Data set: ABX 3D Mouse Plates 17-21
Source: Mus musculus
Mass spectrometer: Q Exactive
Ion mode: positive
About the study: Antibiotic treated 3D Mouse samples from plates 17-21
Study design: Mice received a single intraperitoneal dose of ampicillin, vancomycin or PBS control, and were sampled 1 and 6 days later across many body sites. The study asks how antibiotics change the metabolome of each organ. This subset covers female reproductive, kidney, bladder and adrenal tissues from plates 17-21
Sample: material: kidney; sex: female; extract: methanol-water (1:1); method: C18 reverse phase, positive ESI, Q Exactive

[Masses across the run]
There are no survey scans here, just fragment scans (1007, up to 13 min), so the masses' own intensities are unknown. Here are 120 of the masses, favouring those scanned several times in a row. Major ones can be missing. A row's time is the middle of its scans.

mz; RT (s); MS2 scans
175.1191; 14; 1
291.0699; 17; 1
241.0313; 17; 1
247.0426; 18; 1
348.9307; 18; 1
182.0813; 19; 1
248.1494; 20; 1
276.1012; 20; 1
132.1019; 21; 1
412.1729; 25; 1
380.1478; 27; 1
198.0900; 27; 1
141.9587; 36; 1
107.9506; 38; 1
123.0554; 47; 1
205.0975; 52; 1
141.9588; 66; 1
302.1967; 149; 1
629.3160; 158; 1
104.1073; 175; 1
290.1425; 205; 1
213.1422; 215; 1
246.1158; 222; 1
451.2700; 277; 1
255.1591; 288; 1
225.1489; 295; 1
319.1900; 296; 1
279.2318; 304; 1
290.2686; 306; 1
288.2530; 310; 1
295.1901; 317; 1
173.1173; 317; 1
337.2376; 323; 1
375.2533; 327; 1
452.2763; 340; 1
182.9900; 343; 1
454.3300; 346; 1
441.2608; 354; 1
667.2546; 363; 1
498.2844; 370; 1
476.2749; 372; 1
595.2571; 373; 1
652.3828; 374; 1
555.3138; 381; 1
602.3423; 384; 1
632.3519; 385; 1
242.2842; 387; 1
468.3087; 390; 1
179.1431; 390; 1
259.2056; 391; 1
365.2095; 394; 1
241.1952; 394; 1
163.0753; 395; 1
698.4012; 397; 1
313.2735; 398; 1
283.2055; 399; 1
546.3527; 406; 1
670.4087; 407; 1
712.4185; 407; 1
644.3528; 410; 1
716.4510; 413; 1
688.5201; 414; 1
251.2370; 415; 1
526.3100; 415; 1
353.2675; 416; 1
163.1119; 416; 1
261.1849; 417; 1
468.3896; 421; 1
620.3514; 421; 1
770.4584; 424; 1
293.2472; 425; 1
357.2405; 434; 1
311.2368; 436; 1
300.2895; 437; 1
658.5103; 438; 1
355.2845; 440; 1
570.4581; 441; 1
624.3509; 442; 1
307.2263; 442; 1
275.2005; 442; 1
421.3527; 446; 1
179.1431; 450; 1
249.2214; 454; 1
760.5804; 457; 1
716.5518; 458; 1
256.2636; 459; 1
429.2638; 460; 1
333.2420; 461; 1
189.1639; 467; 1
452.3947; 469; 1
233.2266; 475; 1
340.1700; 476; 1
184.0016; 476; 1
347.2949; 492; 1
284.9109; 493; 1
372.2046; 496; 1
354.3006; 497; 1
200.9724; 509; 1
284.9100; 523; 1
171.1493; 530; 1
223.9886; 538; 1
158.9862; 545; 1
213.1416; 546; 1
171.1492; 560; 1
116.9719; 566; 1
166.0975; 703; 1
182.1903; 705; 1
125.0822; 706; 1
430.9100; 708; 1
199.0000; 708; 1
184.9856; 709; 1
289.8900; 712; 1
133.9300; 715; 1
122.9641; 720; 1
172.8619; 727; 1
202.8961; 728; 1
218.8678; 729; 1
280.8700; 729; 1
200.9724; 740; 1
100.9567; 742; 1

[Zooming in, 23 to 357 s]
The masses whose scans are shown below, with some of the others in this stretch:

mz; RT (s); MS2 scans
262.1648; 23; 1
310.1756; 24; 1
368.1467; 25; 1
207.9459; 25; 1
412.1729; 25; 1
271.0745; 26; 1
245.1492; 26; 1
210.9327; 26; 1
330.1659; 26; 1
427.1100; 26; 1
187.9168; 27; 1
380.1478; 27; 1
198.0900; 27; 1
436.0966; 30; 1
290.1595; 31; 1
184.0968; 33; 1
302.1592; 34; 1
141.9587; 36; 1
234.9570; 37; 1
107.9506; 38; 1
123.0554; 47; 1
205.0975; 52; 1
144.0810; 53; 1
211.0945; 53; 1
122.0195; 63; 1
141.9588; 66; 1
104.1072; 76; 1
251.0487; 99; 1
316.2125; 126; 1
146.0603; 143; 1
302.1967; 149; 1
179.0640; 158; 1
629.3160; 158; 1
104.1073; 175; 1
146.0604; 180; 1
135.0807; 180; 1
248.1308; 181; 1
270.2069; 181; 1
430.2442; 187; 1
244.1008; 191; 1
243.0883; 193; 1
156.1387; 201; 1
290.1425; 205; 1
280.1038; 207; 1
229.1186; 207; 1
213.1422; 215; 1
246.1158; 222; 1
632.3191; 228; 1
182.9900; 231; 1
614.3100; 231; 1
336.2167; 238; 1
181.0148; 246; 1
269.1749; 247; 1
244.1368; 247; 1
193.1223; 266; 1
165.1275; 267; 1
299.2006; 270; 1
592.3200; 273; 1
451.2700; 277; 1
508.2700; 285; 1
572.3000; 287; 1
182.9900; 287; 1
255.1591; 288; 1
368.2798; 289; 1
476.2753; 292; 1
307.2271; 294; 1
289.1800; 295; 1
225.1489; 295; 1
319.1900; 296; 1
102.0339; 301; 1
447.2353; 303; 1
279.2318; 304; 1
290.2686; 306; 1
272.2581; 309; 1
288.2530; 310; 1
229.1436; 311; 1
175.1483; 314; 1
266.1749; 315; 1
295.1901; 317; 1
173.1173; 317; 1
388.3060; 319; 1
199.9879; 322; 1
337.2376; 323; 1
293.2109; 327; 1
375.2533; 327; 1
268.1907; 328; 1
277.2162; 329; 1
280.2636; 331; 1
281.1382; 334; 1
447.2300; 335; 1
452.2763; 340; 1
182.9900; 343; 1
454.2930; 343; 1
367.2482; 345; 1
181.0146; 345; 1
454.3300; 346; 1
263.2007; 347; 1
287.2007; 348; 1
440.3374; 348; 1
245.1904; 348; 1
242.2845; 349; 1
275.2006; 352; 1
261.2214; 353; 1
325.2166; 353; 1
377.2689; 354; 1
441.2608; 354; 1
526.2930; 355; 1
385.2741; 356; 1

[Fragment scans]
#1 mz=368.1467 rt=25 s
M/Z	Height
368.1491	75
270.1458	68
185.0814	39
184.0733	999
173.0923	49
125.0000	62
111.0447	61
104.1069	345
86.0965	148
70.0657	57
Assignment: Best ion formula, uncertain: C14H27NO8P+. Another ion of the same compound would help confirm this.
Peak assignments: 70.0657: C4H8N+ | 86.0965: C5H12N+ | 104.1069: C5H14NO+ | 111.0447: C6H7O2+ | 125.0000: C2H6O4P+ | 184.0733: C5H15NO4P+ (loss of C9H12O4) | 270.1458: C10H25NO5P+ (loss of C4H2O3) | 368.1491: precursor

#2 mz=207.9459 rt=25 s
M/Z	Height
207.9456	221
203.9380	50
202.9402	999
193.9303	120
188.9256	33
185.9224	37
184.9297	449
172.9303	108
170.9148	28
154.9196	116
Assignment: Reads as inorganic or metal-containing ion.

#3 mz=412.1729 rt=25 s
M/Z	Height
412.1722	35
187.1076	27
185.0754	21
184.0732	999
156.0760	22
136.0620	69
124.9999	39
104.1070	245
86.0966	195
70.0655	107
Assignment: A weak lead: LPC 8:2;O2, C16H30NO9P, [M+H]+.
Peak assignments: 70.0655: C4H8N+ | 86.0966: C5H12N+ | 104.1070: C5H14NO+ | 184.0732: C5H15NO4P+ | 412.1722: precursor

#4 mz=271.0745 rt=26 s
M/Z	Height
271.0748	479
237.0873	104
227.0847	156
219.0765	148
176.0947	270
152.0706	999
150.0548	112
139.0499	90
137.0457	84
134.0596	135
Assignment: [M+H]+ of C11H14N2O4S; best candidate, uncertain: Cc1ncc(CO)c(C2NC(C(=O)O)CS2)c1O.
Candidates for C11H14N2O4S [M+H]+, with the chance of each: Cc1ncc(CO)c(C2NC(C(=O)O)CS2)c1O: 0.53 | Cc1ncc(CO)c(C=NC(CS)C(=O)O)c1O (in silico): 0.07 | other: 0.40
Peak assignments: 134.0596: C8H8NO+ (loss of C3H7NO3S) | 139.0499: C6H7N2O2+ (loss of C5H8O2S) | 150.0548: C8H8NO2+ (loss of C3H7NO2S) | 152.0706: C8H10NO2+ (loss of C3H5NO2S) | 176.0947: C10H12N2O+• | 219.0765: C11H11N2O3+ | 227.0847: C10H15N2O2S+ (loss of CO2) | 237.0873: C11H13N2O4+ (loss of H2S) | 271.0748: precursor

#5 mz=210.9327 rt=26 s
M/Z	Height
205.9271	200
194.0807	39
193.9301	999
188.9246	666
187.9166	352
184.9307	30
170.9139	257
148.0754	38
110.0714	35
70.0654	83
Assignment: Reads as inorganic or metal-containing ion.

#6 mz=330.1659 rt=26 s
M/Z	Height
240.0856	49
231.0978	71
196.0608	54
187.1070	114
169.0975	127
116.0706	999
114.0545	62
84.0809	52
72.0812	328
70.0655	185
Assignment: Likely Val-Asp-Pro, CC(C)C(N)C(=O)NC(CC(=O)O)C(=O)N1CCCC1C(=O)O or a close isomer (C14H23N3O6, [M+H]+). Likely class: Carboxylic acids and derivatives.
Peak assignments: 70.0655: C4H8N+ | 72.0812: C4H10N+ | 84.0809: C5H10N+ | 114.0545: C5H8NO2+ | 116.0706: C5H10NO2+ | 169.0975: C8H13N2O2+ (loss of C6H11NO4) | 187.1070: C8H15N2O3+ (loss of C6H9NO3) | 196.0608: C9H10NO4+ (loss of C5H14N2O2) | 231.0978: C9H15N2O5+ (loss of C5H9NO)

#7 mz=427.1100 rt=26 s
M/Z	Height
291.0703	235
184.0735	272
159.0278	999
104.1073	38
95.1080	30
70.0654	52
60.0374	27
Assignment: Tentative formulas, best first: C16H19N4O10+, score 0.64. The first would be C16H18N4O10 as [M+H]+. Low-mass fragments fit 70.0654 C4H8N+.

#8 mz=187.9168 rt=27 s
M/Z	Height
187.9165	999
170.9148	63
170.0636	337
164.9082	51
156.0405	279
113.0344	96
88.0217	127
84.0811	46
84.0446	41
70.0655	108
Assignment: No confident match or formula.

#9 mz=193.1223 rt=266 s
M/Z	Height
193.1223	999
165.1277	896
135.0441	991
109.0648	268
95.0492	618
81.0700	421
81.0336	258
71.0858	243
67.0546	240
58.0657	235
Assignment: Composition C12H17O2+; not identified further.
Peak assignments: 67.0546: C5H7+ (loss of C7H10O2) | 71.0858: C5H11+ (loss of C7H6O2) | 81.0336: C5H5O+ (loss of C7H12O) | 81.0700: C6H9+ (loss of C6H8O2) | 95.0492: C6H7O+ (loss of C6H10O) | 109.0648: C7H9O+ (loss of C5H8O) | 135.0441: C8H7O2+ (loss of C4H10) | 165.1277: C11H17O+ (loss of CO) | 193.1223: precursor

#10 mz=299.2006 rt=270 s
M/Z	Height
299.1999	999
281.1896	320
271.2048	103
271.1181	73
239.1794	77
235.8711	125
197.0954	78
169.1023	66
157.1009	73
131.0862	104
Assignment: Composition C20H27O2+; not identified further.
Candidates, with the chance of each: CC(C)(O)c1ccc2c(c1)CCC1C(C)(C(=O)O)CCCC21C as [M+H-H2O]+: 0.23 | CC1=CCC2C3(C)CCC=C(C)C3CC3OC(=O)C=C1C32C as [M+H]+: 0.05 | other: 0.72
Peak assignments: 131.0862: C10H11+ (loss of C10H16O2) | 157.1009: C12H13+ (loss of C8H14O2) | 169.1023: C13H13+ (loss of C7H14O2) | 197.0954: C14H13O+ (loss of C6H14O) | 239.1794: C18H23+ (loss of C2H4O2) | 281.1896: C20H25O+ (loss of H2O) | 299.1999: precursor

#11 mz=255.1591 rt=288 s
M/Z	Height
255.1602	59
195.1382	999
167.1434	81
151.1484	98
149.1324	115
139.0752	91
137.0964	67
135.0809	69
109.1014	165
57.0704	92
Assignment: Composition C14H23O4+; not identified further.
Peak assignments: 57.0704: C4H9+ (loss of C10H14O4) | 109.1014: C8H13+ (loss of C6H10O4) | 135.0809: C9H11O+ (loss of C5H12O3) | 137.0964: C9H13O+ (loss of C5H10O3) | 139.0752: C8H11O2+ (loss of C6H12O2) | 149.1324: C11H17+ (loss of C3H6O4) | 151.1484: C11H19+ (loss of C3H4O4) | 167.1434: C11H19O+ (loss of C3H4O3) | 195.1382: C12H19O2+ (loss of C2H4O2) | 255.1602: precursor

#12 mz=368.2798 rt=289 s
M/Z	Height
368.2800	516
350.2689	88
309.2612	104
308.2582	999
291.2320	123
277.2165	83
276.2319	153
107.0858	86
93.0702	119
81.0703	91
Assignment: Composition C21H38NO4+; not identified further.
Peak assignments: 81.0703: C6H9+ | 93.0702: C7H9+ | 107.0858: C8H11+ | 276.2319: C18H30NO+ (loss of C3H8O3) | 277.2165: C18H29O2+ (loss of C3H9NO2) | 291.2320: C19H31O2+ (loss of C2H7NO2) | 308.2582: C19H34NO2+ (loss of C2H4O2) | 350.2689: C21H36NO3+ (loss of H2O) | 368.2800: precursor

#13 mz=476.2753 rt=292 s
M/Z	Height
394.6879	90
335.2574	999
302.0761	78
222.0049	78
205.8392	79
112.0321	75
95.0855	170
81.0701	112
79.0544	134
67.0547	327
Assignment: lysophosphatidylethanolamine; LPE 18:3; C23H42NO7P; [M+H]+.
Peak assignments: 67.0547: C5H7+ | 79.0544: C6H7+ | 81.0701: C6H9+ | 95.0855: C7H11+ | 335.2574: C21H35O3+ (loss of C2H8NO4P)

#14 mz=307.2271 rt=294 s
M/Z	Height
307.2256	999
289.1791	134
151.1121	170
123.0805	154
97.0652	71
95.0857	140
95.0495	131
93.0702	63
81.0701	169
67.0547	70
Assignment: Composition C19H31O3+; not identified further.
Peak assignments: 67.0547: C5H7+ | 81.0701: C6H9+ | 93.0702: C7H9+ | 95.0495: C6H7O+ | 95.0857: C7H11+ | 97.0652: C6H9O+ | 123.0805: C8H11O+ (loss of C11H20O2) | 151.1121: C10H15O+ (loss of C9H16O2) | 307.2256: precursor

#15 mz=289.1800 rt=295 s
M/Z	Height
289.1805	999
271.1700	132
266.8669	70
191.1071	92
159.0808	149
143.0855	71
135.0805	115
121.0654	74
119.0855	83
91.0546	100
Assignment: Composition C18H25O3+; not identified further.
Peak assignments: 91.0546: C7H7+ (loss of C11H18O3) | 119.0855: C9H11+ (loss of C9H14O3) | 121.0654: C8H9O+ (loss of C10H16O2) | 135.0805: C9H11O+ (loss of C9H14O2) | 143.0855: C11H11+ (loss of C7H14O3) | 159.0808: C11H11O+ (loss of C7H14O2) | 191.1071: C12H15O2+ (loss of C6H10O) | 271.1700: C18H23O2+ (loss of H2O) | 289.1805: precursor

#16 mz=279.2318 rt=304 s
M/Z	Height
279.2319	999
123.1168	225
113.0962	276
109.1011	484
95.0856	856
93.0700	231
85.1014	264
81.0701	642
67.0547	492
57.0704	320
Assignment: Composition C18H31O2+; not identified further. Likely class: Fatty Acyls.
Peak assignments: 57.0704: C4H9+ | 67.0547: C5H7+ | 81.0701: C6H9+ (loss of C12H22O2) | 85.1014: C6H13+ (loss of C12H18O2) | 93.0700: C7H9+ (loss of C11H22O2) | 95.0856: C7H11+ (loss of C11H20O2) | 109.1011: C8H13+ (loss of C10H18O2) | 113.0962: C7H13O+ (loss of C11H18O) | 123.1168: C9H15+ (loss of C9H16O2) | 279.2319: precursor

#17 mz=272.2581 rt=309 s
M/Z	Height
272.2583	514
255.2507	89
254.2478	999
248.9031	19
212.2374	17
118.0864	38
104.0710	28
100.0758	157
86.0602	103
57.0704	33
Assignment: C16H34NO2+; most likely C16H33NO2 as [M+H]+. No structure assigned.
Candidates for C16H33NO2 [M+H]+, with the chance of each: CCCCCCCCCCCCN1CCOC(O)C1 (in silico): 0.11 | other: 0.89
Peak assignments: 86.0602: C4H8NO+ (loss of C12H26O) | 100.0758: C5H10NO+ (loss of C11H24O) | 254.2478: C16H32NO+ (loss of H2O) | 272.2583: precursor

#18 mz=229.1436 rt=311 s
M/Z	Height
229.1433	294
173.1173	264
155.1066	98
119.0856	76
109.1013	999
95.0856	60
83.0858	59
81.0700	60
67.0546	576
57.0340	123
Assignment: C12H21O4+; most likely C12H20O4 as [M+H]+. No structure assigned.
Peak assignments: 57.0340: C3H5O+ (loss of C9H16O3) | 67.0546: C5H7+ (loss of C7H14O4) | 81.0700: C6H9+ (loss of C6H12O4) | 83.0858: C6H11+ (loss of C6H10O4) | 95.0856: C7H11+ (loss of C5H10O4) | 109.1013: C8H13+ (loss of C4H8O4) | 119.0856: C9H11+ | 155.1066: C9H15O2+ (loss of C3H6O2) | 173.1173: C9H17O3+ (loss of C3H4O) | 229.1433: precursor

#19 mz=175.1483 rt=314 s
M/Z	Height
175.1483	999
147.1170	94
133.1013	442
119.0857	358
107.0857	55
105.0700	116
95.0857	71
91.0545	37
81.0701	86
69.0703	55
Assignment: Composition C13H19+; not identified further.
Candidates for C13H20O [M+H-H2O]+, with the chance of each: 2,5,5-trimethyl-1,3,6,7-tetrahydronaphthalen-2-ol, CC1(O)CC=C2C(=CCCC2(C)C)C1: 0.12 | CC1=CC2=CC(O)CC(C)(C)C2CC1 (in silico): 0.03 | other: 0.85
Peak assignments: 69.0703: C5H9+ (loss of C8H10) | 81.0701: C6H9+ (loss of C7H10) | 91.0545: C7H7+ (loss of C6H12) | 95.0857: C7H11+ (loss of C6H8) | 105.0700: C8H9+ (loss of C5H10) | 107.0857: C8H11+ (loss of C5H8) | 119.0857: C9H11+ (loss of C4H8) | 133.1013: C10H13+ (loss of C3H6) | 147.1170: C11H15+ (loss of C2H4) | 175.1483: precursor

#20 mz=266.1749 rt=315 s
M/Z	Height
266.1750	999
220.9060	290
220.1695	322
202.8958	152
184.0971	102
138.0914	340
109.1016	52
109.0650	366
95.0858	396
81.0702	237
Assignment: Composition C15H24NO3+; not identified further.
Peak assignments: 81.0702: C6H9+ (loss of C9H15NO3) | 95.0858: C7H11+ (loss of C8H13NO3) | 109.0650: C7H9O+ (loss of C8H15NO2) | 109.1016: C8H13+ (loss of C7H11NO3) | 138.0914: C8H12NO+ (loss of C7H12O2) | 184.0971: C9H14NO3+ (loss of C6H10) | 220.1695: C14H22NO+ (loss of CH2O2) | 266.1750: precursor

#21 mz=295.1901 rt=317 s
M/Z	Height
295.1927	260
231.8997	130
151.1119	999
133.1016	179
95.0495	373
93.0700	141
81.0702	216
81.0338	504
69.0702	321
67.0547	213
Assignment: Composition C17H27O4+; not identified further.
Peak assignments: 67.0547: C5H7+ | 69.0702: C5H9+ | 81.0338: C5H5O+ | 81.0702: C6H9+ | 93.0700: C7H9+ | 95.0495: C6H7O+ | 133.1016: C10H13+ (loss of C7H14O4) | 151.1119: C10H15O+ (loss of C7H12O3) | 295.1927: precursor

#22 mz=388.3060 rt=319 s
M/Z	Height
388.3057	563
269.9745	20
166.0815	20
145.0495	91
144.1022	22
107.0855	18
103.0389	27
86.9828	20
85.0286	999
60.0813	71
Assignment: CAR 14:0;O, C21H41NO5, [M+H]+; acylcarnitine by its class-specific fragments. Only the carbons, unsaturation and extra oxygens of the chain are known.
Peak assignments: 60.0813: C3H10N+ | 85.0286: C4H5O2+ | 145.0495: C6H9O4+ | 388.3057: precursor

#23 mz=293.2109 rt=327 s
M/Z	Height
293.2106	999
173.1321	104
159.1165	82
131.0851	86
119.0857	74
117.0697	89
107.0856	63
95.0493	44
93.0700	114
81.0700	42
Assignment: Composition C18H29O3+; not identified further.
Candidates for C18H28O3 [M+H]+, with the chance of each: 8-[3-oxo-2-[(E)-pent-2-enyl]cyclopenten-1-yl]octanoic acid, CCC=CCC1=C(CCCCCCCC(=O)O)CCC1=O: 0.20 | other: 0.80
Peak assignments: 81.0700: C6H9+ | 93.0700: C7H9+ | 95.0493: C6H7O+ (loss of C12H22O2) | 107.0856: C8H11+ (loss of C10H18O3) | 117.0697: C9H9+ (loss of C9H20O3) | 119.0857: C9H11+ (loss of C9H18O3) | 131.0851: C10H11+ (loss of C8H18O3) | 159.1165: C12H15+ (loss of C6H14O3) | 173.1321: C13H17+ (loss of C5H12O3) | 293.2106: precursor

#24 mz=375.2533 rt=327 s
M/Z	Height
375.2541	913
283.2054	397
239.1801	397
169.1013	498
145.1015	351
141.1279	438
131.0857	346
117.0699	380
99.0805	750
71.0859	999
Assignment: Composition C23H35O4+; not identified further.
Peak assignments: 71.0859: C5H11+ | 99.0805: C6H11O+ | 117.0699: C9H9+ | 131.0857: C10H11+ | 141.1279: C9H17O+ | 145.1015: C11H13+ | 169.1013: C13H13+ | 239.1801: C18H23+ (loss of C5H12O4) | 283.2054: C20H27O+ (loss of C3H8O3) | 375.2541: precursor

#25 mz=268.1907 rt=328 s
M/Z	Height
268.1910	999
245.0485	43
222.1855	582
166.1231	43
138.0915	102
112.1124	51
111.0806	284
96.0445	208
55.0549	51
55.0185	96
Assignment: C15H26NO3+; most likely C15H25NO3 as [M+H]+. No structure assigned. Likely class: Carboxylic acids and derivatives.
Peak assignments: 55.0185: C3H3O+ | 55.0549: C4H7+ | 96.0445: C5H6NO+ (loss of C10H20O2) | 111.0806: C7H11O+ (loss of C8H15NO2) | 112.1124: C7H14N+ (loss of C8H12O3) | 138.0915: C8H12NO+ (loss of C7H14O2) | 166.1231: C10H16NO+ (loss of C5H10O2) | 222.1855: C14H24NO+ (loss of CH2O2) | 268.1910: precursor

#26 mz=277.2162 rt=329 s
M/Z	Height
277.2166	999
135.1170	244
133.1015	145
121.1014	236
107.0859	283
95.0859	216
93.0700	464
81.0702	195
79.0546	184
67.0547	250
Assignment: Composition C18H29O2+; not identified further. Likely class: Fatty Acyls.
Peak assignments: 67.0547: C5H7+ | 79.0546: C6H7+ (loss of C12H22O2) | 81.0702: C6H9+ (loss of C12H20O2) | 93.0700: C7H9+ (loss of C11H20O2) | 95.0859: C7H11+ (loss of C11H18O2) | 107.0859: C8H11+ (loss of C10H18O2) | 121.1014: C9H13+ (loss of C9H16O2) | 133.1015: C10H13+ (loss of C8H16O2) | 135.1170: C10H15+ (loss of C8H14O2) | 277.2166: precursor

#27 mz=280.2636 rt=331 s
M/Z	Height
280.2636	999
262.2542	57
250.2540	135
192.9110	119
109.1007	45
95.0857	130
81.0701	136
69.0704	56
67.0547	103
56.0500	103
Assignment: Composition C18H34NO+; not identified further.
Peak assignments: 56.0500: C3H6N+ | 67.0547: C5H7+ | 69.0704: C5H9+ | 81.0701: C6H9+ (loss of C12H25NO) | 95.0857: C7H11+ (loss of C11H23NO) | 109.1007: C8H13+ (loss of C10H21NO) | 250.2540: C17H32N+ (loss of CH2O) | 280.2636: precursor

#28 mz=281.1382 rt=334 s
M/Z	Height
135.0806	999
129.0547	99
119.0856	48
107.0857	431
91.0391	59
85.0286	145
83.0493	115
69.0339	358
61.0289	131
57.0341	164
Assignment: Composition C15H21O5+; not identified further.
Candidates for C15H22O6 [M+H-H2O]+, with the chance of each: Cc1ccc(C2OC(CO)C(O)C(C(O)CO)O2)cc1C: 0.27 | Cc1ccc(C2OCC(O)C(C(O)C(O)CO)O2)cc1C: 0.09 | Cc1ccc(C2OCC(O)C(C(O)C(O)CO)O2)c(C)c1: 0.07 | other: 0.57
Peak assignments: 57.0341: C3H5O+ | 61.0289: C2H5O2+ | 69.0339: C4H5O+ | 83.0493: C5H7O+ (loss of C10H14O4) | 85.0286: C4H5O2+ (loss of C11H16O3) | 91.0391: C3H7O3+ (loss of C12H14O2) | 107.0857: C8H11+ (loss of C7H10O5) | 119.0856: C9H11+ (loss of C6H10O5) | 129.0547: C6H9O3+ (loss of C9H12O2) | 135.0806: C9H11O+ (loss of C6H10O4)

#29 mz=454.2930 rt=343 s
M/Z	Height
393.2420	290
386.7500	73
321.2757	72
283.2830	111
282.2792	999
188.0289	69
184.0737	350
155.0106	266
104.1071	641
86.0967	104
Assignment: Fragments are those of a lysophosphatidylcholine. Mass fits LPC 13:0, C21H44NO7P, as [M+H]+.
Peak assignments: 86.0967: C5H12N+ | 104.1071: C5H14NO+ | 155.0106: C3H8O5P+ | 184.0737: C5H15NO4P+ | 282.2792: C18H36NO+ (loss of C3H9O6P)

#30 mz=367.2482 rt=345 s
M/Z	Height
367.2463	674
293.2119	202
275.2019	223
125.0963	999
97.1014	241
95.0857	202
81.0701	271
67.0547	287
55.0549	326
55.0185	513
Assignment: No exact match. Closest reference: FA 18:2;O3 ([M+H-H2O]+ 311.2217), shifted by +56.0262 (+C3H4O). 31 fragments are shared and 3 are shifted. That gives C21H35O5+. The scaffold is a hypothesis.
Peak assignments: 55.0549: C4H7+ | 67.0547: C5H7+ | 81.0701: C6H9+ | 95.0857: C7H11+ | 97.1014: C7H13+ | 125.0963: C8H13O+ | 275.2019: C18H27O2+ (loss of C3H8O3) | 293.2119: C18H29O3+ (loss of C3H6O2) | 367.2463: precursor

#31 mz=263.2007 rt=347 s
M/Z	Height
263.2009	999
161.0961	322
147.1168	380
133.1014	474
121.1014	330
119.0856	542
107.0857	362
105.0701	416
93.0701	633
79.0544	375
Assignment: Composition C17H27O2+; not identified further.
Peak assignments: 79.0544: C6H7+ (loss of C11H20O2) | 93.0701: C7H9+ (loss of C10H18O2) | 105.0701: C8H9+ (loss of C9H18O2) | 107.0857: C8H11+ (loss of C9H16O2) | 119.0856: C9H11+ (loss of C8H16O2) | 121.1014: C9H13+ (loss of C8H14O2) | 133.1014: C10H13+ (loss of C7H14O2) | 147.1168: C11H15+ (loss of C6H12O2) | 161.0961: C11H13O+ (loss of C6H14O) | 263.2009: precursor

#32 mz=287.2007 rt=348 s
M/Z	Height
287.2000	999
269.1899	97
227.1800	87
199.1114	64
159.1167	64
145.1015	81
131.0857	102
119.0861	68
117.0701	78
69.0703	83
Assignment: Precursor ion composition C19H27O2+; no structure assigned.
Peak assignments: 69.0703: C5H9+ | 117.0701: C9H9+ (loss of C10H18O2) | 119.0861: C9H11+ (loss of C10H16O2) | 131.0857: C10H11+ (loss of C9H16O2) | 145.1015: C11H13+ (loss of C8H14O2) | 159.1167: C12H15+ (loss of C7H12O2) | 199.1114: C14H15O+ (loss of C5H12O) | 227.1800: C17H23+ (loss of C2H4O2) | 269.1899: C19H25O+ (loss of H2O) | 287.2000: precursor

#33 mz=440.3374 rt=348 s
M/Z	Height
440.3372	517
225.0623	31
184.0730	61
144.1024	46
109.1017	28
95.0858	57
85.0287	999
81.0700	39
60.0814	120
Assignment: Lipid: CAR 18:2;O (C25H45NO5, [M+H]+).
Peak assignments: 60.0814: C3H10N+ | 85.0287: C4H5O2+ | 95.0858: C7H11+ | 144.1024: C7H14NO2+ | 440.3372: precursor

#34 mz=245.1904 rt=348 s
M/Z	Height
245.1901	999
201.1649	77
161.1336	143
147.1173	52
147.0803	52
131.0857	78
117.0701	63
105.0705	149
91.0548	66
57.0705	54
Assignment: Composition C17H25O+; not identified further.
Candidates for C17H26O2 [M+H-H2O]+, with the chance of each: 5-(4-hexylphenyl)pentanoic acid, CCCCCCc1ccc(CCCCC(=O)O)cc1: 0.06 | 6-(4-pentylphenyl)hexanoic acid, CCCCCc1ccc(CCCCCC(=O)O)cc1: 0.05 | other: 0.89
Peak assignments: 57.0705: C4H9+ (loss of C13H16O) | 91.0548: C7H7+ (loss of C10H18O) | 105.0705: C8H9+ (loss of C9H16O) | 117.0701: C9H9+ (loss of C8H16O) | 131.0857: C10H11+ (loss of C7H14O) | 147.0803: C10H11O+ (loss of C7H14) | 147.1173: C11H15+ (loss of C6H10O) | 161.1336: C12H17+ (loss of C5H8O) | 201.1649: C15H21+ (loss of C2H4O) | 245.1901: precursor

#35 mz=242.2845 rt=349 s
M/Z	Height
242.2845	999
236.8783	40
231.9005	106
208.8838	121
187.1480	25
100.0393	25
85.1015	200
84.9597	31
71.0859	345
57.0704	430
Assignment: Composition C16H36N+; not identified further. Likely class: Organonitrogen compounds.
Peak assignments: 57.0704: C4H9+ (loss of C12H27N) | 71.0859: C5H11+ (loss of C11H25N) | 85.1015: C6H13+ (loss of C10H23N) | 242.2845: precursor

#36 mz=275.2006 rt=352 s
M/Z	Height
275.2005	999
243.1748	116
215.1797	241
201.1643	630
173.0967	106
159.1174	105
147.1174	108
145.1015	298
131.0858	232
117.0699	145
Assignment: Composition C18H27O2+; not identified further.
Peak assignments: 117.0699: C9H9+ (loss of C9H18O2) | 131.0858: C10H11+ (loss of C8H16O2) | 145.1015: C11H13+ (loss of C7H14O2) | 147.1174: C11H15+ (loss of C7H12O2) | 159.1174: C12H15+ (loss of C6H12O2) | 173.0967: C12H13O+ (loss of C6H14O) | 201.1643: C15H21+ (loss of C3H6O2) | 215.1797: C16H23+ (loss of C2H4O2) | 243.1748: C17H23O+ (loss of CH4O) | 275.2005: precursor

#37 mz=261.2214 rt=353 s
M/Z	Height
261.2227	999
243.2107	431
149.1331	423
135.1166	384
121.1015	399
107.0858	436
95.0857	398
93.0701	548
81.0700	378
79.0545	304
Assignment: Composition C18H29O+; not identified further. Likely class: Fatty Acyls.
Peak assignments: 79.0545: C6H7+ (loss of C12H22O) | 81.0700: C6H9+ (loss of C12H20O) | 93.0701: C7H9+ (loss of C11H20O) | 95.0857: C7H11+ (loss of C11H18O) | 107.0858: C8H11+ (loss of C10H18O) | 121.1015: C9H13+ (loss of C9H16O) | 135.1166: C10H15+ (loss of C8H14O) | 149.1331: C11H17+ (loss of C7H12O) | 243.2107: C18H27+ (loss of H2O) | 261.2227: precursor

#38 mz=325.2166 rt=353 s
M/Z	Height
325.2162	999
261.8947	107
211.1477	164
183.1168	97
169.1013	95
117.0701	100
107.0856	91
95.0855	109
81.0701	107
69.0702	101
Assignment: Composition C22H29O2+; not identified further.
Peak assignments: 69.0702: C5H9+ | 81.0701: C6H9+ | 95.0855: C7H11+ | 107.0856: C8H11+ | 117.0701: C9H9+ | 169.1013: C13H13+ (loss of C9H16O2) | 183.1168: C14H15+ (loss of C8H14O2) | 211.1477: C16H19+ (loss of C6H10O2) | 325.2162: precursor

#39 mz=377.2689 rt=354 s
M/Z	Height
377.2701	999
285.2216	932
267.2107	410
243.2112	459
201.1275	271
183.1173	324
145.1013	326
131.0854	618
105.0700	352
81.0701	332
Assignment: Composition C23H37O4+; not identified further.
Peak assignments: 81.0701: C6H9+ | 105.0700: C8H9+ | 131.0854: C10H11+ | 145.1013: C11H13+ | 183.1173: C14H15+ | 201.1275: C14H17O+ (loss of C9H20O3) | 243.2112: C18H27+ (loss of C5H10O4) | 267.2107: C20H27+ | 285.2216: C20H29O+ (loss of C3H8O3) | 377.2701: precursor

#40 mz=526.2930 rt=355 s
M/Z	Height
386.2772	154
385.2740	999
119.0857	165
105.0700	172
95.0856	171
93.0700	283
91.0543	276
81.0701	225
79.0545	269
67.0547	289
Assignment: LPE 22:6, C27H44NO7P, [M+H]+; lysophosphatidylethanolamine by its class-specific fragments.
Peak assignments: 67.0547: C5H7+ | 79.0545: C6H7+ | 81.0701: C6H9+ | 91.0543: C7H7+ | 93.0700: C7H9+ | 95.0856: C7H11+ | 105.0700: C8H9+ | 119.0857: C9H11+ | 385.2740: C25H37O3+ (loss of C2H8NO4P)

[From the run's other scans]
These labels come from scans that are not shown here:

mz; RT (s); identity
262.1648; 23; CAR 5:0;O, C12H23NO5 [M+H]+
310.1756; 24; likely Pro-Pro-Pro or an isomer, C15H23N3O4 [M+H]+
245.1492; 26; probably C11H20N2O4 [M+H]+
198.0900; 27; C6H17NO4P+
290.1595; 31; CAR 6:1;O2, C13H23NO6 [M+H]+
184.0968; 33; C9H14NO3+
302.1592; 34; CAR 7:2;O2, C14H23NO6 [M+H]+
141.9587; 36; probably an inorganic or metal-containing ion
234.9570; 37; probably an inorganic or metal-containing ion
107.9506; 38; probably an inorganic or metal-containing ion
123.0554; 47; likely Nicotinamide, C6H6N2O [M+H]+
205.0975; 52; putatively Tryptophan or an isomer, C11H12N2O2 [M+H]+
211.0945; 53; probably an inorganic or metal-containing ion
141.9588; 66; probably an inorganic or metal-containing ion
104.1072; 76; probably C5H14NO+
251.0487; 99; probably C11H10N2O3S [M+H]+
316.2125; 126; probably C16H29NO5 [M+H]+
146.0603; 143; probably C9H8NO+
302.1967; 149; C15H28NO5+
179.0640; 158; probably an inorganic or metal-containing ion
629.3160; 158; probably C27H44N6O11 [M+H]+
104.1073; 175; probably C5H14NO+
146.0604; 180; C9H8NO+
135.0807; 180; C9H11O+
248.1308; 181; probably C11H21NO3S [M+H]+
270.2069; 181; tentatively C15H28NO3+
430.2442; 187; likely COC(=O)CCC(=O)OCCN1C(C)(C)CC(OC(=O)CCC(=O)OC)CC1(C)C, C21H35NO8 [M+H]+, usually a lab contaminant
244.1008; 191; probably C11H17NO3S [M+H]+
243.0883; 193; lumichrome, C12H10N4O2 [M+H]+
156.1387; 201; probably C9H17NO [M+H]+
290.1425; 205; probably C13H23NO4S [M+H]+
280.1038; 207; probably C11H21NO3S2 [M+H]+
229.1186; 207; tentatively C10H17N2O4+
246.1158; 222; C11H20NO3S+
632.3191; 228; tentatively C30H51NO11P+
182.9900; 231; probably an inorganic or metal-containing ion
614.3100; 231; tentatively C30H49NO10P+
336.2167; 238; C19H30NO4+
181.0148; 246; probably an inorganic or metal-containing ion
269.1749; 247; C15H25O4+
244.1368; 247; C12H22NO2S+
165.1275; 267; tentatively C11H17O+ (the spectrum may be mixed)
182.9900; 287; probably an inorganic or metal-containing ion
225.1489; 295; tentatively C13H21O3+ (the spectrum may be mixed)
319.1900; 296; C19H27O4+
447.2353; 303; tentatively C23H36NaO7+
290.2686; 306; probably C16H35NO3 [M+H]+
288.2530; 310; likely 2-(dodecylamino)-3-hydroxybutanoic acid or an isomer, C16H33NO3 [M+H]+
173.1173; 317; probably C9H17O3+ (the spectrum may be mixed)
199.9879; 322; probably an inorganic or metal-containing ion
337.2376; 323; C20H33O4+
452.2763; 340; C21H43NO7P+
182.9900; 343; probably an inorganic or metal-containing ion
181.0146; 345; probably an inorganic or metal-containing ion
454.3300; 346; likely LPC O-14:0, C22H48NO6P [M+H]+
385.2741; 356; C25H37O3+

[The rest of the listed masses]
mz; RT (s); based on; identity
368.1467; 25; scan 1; tentatively C14H27NO8P+
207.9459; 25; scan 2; probably an inorganic or metal-containing ion
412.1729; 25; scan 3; tentatively LPC 8:2;O2, C16H30NO9P [M+H]+
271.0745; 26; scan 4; tentatively Cc1ncc(CO)c(C2NC(C(=O)O)CS2)c1O, C11H14N2O4S [M+H]+
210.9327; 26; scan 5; probably an inorganic or metal-containing ion
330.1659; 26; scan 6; likely Val-Asp-Pro or an isomer, C14H23N3O6 [M+H]+
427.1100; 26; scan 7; unknown
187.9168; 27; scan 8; unknown
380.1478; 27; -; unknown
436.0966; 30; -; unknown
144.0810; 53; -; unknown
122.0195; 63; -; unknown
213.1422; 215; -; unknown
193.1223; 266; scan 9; C12H17O2+
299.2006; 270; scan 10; C20H27O2+
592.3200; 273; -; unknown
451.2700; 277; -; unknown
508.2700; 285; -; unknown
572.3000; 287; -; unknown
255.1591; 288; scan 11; C14H23O4+
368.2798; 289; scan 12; C21H38NO4+
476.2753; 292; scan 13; LPE 18:3, C23H42NO7P [M+H]+
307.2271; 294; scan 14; C19H31O3+
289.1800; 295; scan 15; C18H25O3+
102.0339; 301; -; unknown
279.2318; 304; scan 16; C18H31O2+
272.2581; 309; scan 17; probably C16H33NO2 [M+H]+
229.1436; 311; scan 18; probably C12H20O4 [M+H]+
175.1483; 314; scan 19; C13H19+
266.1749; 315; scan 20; C15H24NO3+
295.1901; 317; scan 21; C17H27O4+
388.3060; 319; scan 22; CAR 14:0;O, C21H41NO5 [M+H]+
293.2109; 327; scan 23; C18H29O3+
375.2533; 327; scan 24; C23H35O4+
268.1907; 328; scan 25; probably C15H25NO3 [M+H]+
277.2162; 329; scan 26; C18H29O2+
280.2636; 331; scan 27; C18H34NO+
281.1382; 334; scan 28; C15H21O5+
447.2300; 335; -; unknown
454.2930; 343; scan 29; LPC 13:0, C21H44NO7P [M+H]+
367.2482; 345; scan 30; C21H35O5+
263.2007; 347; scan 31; C17H27O2+
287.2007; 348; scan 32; C19H27O2+
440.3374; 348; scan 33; CAR 18:2;O, C25H45NO5 [M+H]+
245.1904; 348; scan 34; C17H25O+
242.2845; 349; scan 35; C16H36N+
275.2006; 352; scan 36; C18H27O2+
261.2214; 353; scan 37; C18H29O+
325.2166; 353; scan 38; C22H29O2+
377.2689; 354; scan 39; C23H37O4+
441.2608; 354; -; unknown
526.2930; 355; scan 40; LPE 22:6, C27H44NO7P [M+H]+